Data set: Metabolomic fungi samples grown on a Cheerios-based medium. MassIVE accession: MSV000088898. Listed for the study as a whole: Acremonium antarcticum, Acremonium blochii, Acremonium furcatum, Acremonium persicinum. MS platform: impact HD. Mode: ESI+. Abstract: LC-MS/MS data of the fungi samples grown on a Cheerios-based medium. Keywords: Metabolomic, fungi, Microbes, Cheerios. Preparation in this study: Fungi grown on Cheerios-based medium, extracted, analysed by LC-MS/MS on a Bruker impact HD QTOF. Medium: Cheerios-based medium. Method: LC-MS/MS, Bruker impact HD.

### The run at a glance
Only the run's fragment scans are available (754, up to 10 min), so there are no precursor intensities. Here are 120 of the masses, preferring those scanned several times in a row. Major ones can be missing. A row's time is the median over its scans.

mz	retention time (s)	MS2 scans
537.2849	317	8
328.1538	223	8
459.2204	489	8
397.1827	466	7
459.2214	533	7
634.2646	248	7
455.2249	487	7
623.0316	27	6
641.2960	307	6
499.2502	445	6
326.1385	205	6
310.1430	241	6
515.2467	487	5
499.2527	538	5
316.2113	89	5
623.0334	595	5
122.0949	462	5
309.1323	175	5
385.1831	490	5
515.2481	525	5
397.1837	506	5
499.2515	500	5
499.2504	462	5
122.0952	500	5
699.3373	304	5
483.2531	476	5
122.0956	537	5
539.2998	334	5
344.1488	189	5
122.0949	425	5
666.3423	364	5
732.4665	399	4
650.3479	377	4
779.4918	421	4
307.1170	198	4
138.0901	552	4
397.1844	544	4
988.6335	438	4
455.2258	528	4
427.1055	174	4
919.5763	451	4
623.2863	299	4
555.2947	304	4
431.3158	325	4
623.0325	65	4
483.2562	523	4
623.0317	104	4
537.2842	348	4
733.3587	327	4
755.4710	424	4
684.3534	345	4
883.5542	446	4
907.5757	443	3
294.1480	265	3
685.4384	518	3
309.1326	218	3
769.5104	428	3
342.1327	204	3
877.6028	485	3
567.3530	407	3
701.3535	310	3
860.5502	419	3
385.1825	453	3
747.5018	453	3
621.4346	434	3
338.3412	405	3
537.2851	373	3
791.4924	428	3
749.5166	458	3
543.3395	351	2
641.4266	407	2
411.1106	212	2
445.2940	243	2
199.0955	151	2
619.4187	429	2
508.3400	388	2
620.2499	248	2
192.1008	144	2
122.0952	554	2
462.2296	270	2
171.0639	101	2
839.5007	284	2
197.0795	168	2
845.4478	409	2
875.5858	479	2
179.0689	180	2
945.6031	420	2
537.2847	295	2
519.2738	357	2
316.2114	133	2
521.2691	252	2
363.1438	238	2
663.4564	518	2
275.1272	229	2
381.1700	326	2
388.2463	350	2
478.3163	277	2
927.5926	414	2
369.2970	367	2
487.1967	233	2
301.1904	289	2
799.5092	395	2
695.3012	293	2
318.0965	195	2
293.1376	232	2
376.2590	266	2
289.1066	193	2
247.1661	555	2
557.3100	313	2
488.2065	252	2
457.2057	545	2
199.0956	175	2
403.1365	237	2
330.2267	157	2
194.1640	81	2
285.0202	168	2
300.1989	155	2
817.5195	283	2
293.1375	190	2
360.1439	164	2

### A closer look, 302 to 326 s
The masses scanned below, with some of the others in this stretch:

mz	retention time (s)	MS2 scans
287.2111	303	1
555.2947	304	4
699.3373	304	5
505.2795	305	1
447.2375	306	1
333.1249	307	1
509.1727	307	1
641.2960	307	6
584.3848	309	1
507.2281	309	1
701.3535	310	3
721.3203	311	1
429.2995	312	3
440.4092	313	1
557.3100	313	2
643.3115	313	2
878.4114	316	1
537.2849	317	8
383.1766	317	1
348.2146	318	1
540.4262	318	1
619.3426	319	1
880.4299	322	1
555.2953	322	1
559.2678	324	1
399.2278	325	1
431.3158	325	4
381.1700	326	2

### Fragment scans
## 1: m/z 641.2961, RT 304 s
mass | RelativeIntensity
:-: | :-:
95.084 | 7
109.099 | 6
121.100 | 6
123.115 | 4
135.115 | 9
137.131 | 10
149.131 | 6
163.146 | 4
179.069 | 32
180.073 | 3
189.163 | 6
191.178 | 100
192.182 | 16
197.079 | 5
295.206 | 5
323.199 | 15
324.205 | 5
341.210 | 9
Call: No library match. Formula candidates: C30H50NaO11S+, score 0.28; C36H41N4O7+, score 0.14. Low-mass fragments fit 149.131 C11H17+, 137.131 C10H17+, 135.115 C10H15+, 121.100 C9H13+, 95.084 C7H11+.

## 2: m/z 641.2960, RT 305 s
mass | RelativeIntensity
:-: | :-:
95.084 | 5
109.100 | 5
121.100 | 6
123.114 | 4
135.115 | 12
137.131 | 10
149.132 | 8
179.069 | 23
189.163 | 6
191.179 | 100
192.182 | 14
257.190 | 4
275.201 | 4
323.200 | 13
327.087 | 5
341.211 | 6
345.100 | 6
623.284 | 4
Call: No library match. No confident formula. Low-mass fragments fit 149.132 C11H17+, 137.131 C10H17+, 135.115 C10H15+, 121.100 C9H13+.

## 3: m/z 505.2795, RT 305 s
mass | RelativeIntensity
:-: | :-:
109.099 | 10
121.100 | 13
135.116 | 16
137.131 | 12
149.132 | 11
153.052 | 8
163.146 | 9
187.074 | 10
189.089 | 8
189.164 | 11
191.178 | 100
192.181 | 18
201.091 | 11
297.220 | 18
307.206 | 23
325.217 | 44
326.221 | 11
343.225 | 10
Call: Likely formula C28H40O8 ([M+H]+, ion C28H41O8+).
Assigned peaks: 109.099 = C8H13+; 121.100 = C9H13+; 135.116 = C10H15+; 137.131 = C10H17+; 149.132 = C11H17+; 153.052 = C8H9O3+; 187.074 = C12H11O2+; 189.089 = C12H13O2+; 191.178 = C14H23+; 297.220 = C21H29O+; 343.225 = C22H31O3+ loss of C6H10O5
Candidates for C28H40O8 [M+H]+, with the chance of each: 0.15 yanuthone E, CC(C)=CCCC(C)=CCCC(C)=CCC12OC1C(O)C(COC(=O)CC(C)(O)CC(=O)O)=CC2=O; 0.85 not listed

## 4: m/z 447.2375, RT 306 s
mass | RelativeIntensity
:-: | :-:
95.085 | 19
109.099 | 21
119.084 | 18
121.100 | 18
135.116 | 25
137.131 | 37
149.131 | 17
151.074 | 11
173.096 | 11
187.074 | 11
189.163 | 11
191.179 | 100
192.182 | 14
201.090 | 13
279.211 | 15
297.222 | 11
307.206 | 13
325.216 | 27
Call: Ion formula probably C25H35O7+.
Assigned peaks: 95.085 = C7H11+; 109.099 = C8H13+; 119.084 = C9H11+; 121.100 = C9H13+; 135.116 = C10H15+; 137.131 = C10H17+; 149.131 = C11H17+; 151.074 = C9H11O2+; 187.074 = C12H11O2+; 189.163 = C14H21+; 191.179 = C14H23+; 201.090 = C13H13O2+
Candidates for C25H34O7 [M+H]+, with the chance of each: 0.11 Macrophorin F, C=C1CCC2C(C)(C)CCCC2(C)C1CC12OC1C(OC(=O)CC(=O)O)C(CO)=CC2=O; 0.10 C=C1CCC2C(C)(C)CCCC2(C)C1CC1(O)CC(=O)C(COC(=O)CC(=O)O)=CC1=O; 0.03 Macrophorin E, C=C1CCC2C(C)(C)CCCC2(C)C1CC12OC1C(O)C(COC(=O)CC(=O)O)=CC2=O; 0.76 not listed

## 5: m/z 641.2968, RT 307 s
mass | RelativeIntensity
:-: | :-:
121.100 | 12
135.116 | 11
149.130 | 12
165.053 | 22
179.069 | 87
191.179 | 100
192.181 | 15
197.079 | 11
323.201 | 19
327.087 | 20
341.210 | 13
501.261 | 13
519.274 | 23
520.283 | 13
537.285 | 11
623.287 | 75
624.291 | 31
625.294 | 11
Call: Formula C34H37FN8O4 ([M+H]+), rings plus double bonds: 20. No structure assigned.
Assigned peaks: 121.100 = C9H13+; 135.116 = C10H15+; 197.079 = C10H13O4+; 323.201 = C22H26FN+•; 327.087 = C16H12FN4O3+; 520.283 = C33H35FN5+ loss of CH3N3O4; 623.287 = C34H36FN8O3+ loss of H2O

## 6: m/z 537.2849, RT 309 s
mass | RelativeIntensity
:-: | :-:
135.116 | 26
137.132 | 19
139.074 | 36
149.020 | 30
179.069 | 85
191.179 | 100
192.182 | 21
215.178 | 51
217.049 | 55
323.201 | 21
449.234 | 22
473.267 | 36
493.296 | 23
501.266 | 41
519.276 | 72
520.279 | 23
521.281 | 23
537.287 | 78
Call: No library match. No confident formula. Losses from the precursor: CH2O2 + H2O to 473.267. Low-mass fragments fit 137.132 C10H17+, 135.116 C10H15+.

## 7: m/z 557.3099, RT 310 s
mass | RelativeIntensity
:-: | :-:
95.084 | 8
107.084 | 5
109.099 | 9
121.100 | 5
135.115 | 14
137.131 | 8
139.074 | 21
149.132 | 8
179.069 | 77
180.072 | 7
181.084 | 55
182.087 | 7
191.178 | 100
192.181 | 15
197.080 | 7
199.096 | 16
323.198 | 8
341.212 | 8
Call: Ion formula probably C32H45O8+.
Assigned peaks: 95.084 = C7H11+; 107.084 = C8H11+; 109.099 = C8H13+; 121.100 = C9H13+; 135.115 = C10H15+; 137.131 = C10H17+; 139.074 = C8H11O2+; 149.132 = C11H17+; 179.069 = C10H11O3+; 181.084 = C10H13O3+; 191.178 = C14H23+; 197.080 = C10H13O4+; 199.096 = C10H15O4+; 323.198 = C22H27O2+

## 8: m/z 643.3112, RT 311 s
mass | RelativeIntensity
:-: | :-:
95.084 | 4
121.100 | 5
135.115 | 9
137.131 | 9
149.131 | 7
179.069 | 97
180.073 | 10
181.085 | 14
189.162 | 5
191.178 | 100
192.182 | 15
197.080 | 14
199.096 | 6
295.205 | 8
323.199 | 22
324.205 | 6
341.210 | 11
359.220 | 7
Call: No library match. Formula candidates: C35H47O11+, score 0.46. Low-mass fragments fit 149.131 C11H17+, 137.131 C10H17+, 135.115 C10H15+, 121.100 C9H13+.

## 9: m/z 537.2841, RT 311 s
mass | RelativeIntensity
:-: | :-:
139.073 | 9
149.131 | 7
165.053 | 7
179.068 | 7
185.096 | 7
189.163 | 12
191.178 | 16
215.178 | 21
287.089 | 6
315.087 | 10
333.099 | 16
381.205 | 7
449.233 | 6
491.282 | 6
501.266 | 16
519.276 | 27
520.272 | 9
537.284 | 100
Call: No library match. No confident formula. Low-mass fragments fit 149.131 C11H17+.

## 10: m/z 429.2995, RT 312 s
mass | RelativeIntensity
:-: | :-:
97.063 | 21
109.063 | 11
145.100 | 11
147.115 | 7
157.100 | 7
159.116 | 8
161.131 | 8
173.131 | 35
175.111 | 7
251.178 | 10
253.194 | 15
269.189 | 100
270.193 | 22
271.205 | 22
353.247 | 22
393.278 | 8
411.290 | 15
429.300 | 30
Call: Likely formula C27H40O4 ([M+H]+, ion C27H41O4+).
Assigned peaks: 97.063 = C6H9O+; 109.063 = C7H9O+; 145.100 = C11H13+; 147.115 = C11H15+; 157.100 = C12H13+; 159.116 = C12H15+; 161.131 = C12H17+; 173.131 = C13H17+; 175.111 = C12H15O+; 251.178 = C19H23+ loss of C8H18O4; 253.194 = C19H25+ loss of C8H16O4; 269.189 = C19H25O+ loss of C8H16O3; 271.205 = C19H27O+ loss of C8H14O3; 429.300 = C27H41O4+ (precursor)
Candidates for C27H40O4 [M+H]+, with the chance of each: 0.05 CC1C2C(CC3C4CC=C5CC(=O)CCC5(C)C4CCC32C)OC12CCC(C)(O)CO2; 0.05 CC1C2C(CC3C4CCC5=CC(=O)CCC5(C)C4CCC32C)OC12CCC(C)(CO)O2 (in silico); 0.90 not listed

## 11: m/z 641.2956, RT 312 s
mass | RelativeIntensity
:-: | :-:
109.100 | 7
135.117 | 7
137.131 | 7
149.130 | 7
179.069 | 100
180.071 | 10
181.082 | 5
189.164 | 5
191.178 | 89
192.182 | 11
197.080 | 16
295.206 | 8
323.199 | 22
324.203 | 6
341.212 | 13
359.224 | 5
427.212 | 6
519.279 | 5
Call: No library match. No confident formula. Low-mass fragments fit 137.131 C10H17+, 135.117 C10H15+, 109.100 C8H13+.

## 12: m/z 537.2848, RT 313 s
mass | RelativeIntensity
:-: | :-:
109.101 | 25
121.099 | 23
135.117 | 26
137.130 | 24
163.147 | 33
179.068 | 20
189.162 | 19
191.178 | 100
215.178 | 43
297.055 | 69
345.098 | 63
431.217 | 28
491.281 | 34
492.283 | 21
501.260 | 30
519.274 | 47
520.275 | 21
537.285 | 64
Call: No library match. No confident formula. Losses from the precursor: 2 H2O to 501.260. Low-mass fragments fit 163.147 C12H19+, 135.117 C10H15+, 109.101 C8H13+.

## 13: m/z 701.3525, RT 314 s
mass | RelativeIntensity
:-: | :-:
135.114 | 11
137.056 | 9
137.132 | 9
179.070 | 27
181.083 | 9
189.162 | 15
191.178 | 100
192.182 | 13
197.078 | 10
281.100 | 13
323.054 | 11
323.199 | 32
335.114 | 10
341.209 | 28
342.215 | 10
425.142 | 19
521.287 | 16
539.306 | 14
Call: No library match. No confident formula. Losses from the precursor: C6H12O6 to 521.287. Low-mass fragments fit 137.132 C10H17+.

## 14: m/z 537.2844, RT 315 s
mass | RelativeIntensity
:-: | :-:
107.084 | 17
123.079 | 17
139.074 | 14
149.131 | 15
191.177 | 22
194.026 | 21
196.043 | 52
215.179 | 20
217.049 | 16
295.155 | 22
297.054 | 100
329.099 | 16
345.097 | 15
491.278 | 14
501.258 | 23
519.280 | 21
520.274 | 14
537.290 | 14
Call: Ion formula probably C32H41O7+. This scan alone may not settle the call.

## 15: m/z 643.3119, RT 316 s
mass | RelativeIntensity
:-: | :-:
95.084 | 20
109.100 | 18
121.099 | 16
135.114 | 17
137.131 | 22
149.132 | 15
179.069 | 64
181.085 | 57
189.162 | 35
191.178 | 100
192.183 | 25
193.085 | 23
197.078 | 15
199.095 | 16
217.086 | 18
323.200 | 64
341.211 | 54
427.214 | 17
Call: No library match. No confident formula. Low-mass fragments fit 137.131 C10H17+, 121.099 C9H13+, 109.100 C8H13+, 95.084 C7H11+.

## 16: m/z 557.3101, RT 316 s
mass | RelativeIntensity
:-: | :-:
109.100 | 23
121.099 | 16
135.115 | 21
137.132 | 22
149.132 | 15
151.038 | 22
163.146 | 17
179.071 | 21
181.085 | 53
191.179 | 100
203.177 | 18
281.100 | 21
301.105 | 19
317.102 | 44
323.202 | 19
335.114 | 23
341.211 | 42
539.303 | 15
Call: Ion formula probably C32H45O8+.
Assigned peaks: 109.100 = C8H13+; 135.115 = C10H15+; 137.132 = C10H17+; 149.132 = C11H17+; 151.038 = C8H7O3+; 163.146 = C12H19+; 181.085 = C10H13O3+; 191.179 = C14H23+; 203.177 = C15H23+; 281.100 = C14H17O6+; 301.105 = C17H17O5+

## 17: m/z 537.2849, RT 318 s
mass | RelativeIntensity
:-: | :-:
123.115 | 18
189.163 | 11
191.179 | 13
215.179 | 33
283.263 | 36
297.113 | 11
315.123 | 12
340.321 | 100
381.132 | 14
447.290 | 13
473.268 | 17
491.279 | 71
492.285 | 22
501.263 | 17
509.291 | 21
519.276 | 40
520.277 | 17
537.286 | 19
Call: Ion formula probably C32H41O7+. This scan alone may not settle the call.

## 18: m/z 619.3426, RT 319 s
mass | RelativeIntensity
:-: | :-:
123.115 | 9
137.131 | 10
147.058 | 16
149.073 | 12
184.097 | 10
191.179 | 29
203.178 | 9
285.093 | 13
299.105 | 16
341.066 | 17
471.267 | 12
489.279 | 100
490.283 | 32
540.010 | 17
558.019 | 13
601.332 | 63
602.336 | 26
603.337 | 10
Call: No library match. Formula candidates: C29H51N2O12+, score 0.43. Low-mass fragments fit 137.131 C10H17+, 123.115 C9H15+.

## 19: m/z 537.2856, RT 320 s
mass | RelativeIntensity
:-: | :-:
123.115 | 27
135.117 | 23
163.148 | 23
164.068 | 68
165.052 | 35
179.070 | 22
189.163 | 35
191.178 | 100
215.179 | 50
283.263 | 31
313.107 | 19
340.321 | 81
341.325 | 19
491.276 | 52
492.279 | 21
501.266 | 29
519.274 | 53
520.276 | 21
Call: Ion formula probably C32H41O7+. This scan alone may not settle the call.

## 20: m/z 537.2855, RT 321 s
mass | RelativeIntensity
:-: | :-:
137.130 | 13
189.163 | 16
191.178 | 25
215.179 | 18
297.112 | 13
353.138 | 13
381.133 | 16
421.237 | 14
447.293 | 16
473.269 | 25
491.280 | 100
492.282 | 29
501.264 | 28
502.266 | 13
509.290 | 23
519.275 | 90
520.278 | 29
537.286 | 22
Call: Ion formula probably C32H41O7+. This scan alone may not settle the call.

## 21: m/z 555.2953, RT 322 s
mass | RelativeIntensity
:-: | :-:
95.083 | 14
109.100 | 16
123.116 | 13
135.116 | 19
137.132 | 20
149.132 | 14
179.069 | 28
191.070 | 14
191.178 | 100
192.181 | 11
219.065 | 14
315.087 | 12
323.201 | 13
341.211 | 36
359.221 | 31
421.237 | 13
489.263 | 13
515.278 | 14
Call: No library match. No confident formula. Low-mass fragments fit 137.132 C10H17+, 135.116 C10H15+, 123.116 C9H15+, 109.100 C8H13+.

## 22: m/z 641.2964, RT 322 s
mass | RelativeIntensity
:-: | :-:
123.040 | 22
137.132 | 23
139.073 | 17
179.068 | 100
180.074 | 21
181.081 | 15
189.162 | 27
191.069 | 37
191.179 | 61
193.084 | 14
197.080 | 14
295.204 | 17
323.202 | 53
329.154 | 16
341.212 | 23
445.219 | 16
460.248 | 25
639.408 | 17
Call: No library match. No confident formula. Low-mass fragments fit 137.132 C10H17+.

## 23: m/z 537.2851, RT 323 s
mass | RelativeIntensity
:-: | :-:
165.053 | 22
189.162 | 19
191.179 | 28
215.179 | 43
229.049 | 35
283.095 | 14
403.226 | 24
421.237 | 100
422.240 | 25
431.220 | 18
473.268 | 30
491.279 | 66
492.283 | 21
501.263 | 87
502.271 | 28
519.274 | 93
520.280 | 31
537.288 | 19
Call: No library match. Formula candidates: C33H37N4O3+, score 0.41. Losses from the precursor: CH2O2 + H2O to 473.268.

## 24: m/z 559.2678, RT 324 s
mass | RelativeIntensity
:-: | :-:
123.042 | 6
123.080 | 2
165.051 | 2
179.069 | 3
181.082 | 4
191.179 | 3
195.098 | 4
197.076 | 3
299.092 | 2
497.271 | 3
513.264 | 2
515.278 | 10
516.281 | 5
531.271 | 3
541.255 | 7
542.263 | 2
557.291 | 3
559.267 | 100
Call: Ion formula probably C33H36N4NaO3+.
Assigned peaks: 123.080 = C8H11O+; 165.051 = C7H10NaO3+; 179.069 = C10H11O3+; 181.082 = C8H14NaO3+; 195.098 = C9H16NaO3+; 531.271 = C32H36N4NaO2+ loss of CO; 541.255 = C33H34N4NaO2+ loss of H2O; 542.263 = C33H35N4NaO2+•; 559.267 = C33H36N4NaO3+ (precursor)

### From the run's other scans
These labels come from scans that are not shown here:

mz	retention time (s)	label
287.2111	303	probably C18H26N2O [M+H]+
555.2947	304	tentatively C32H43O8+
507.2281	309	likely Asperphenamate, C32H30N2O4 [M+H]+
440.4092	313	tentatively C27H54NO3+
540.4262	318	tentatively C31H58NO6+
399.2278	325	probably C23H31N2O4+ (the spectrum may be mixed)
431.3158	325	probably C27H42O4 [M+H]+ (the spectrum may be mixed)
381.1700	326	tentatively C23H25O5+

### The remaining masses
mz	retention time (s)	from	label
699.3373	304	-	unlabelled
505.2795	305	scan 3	probably C28H40O8 [M+H]+
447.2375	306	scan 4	tentatively C25H35O7+
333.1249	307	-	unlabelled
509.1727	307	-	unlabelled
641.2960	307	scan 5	probably C34H37FN8O4 [M+H]+
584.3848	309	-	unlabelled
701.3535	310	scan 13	unlabelled
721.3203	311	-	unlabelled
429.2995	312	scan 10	probably C27H40O4 [M+H]+
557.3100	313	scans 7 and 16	tentatively C32H45O8+
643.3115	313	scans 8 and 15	unlabelled
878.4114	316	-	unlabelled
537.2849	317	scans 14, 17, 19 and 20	tentatively C32H41O7+
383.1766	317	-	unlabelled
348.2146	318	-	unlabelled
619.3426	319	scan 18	unlabelled
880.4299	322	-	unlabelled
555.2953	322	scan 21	unlabelled
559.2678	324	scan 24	tentatively C33H36N4NaO3+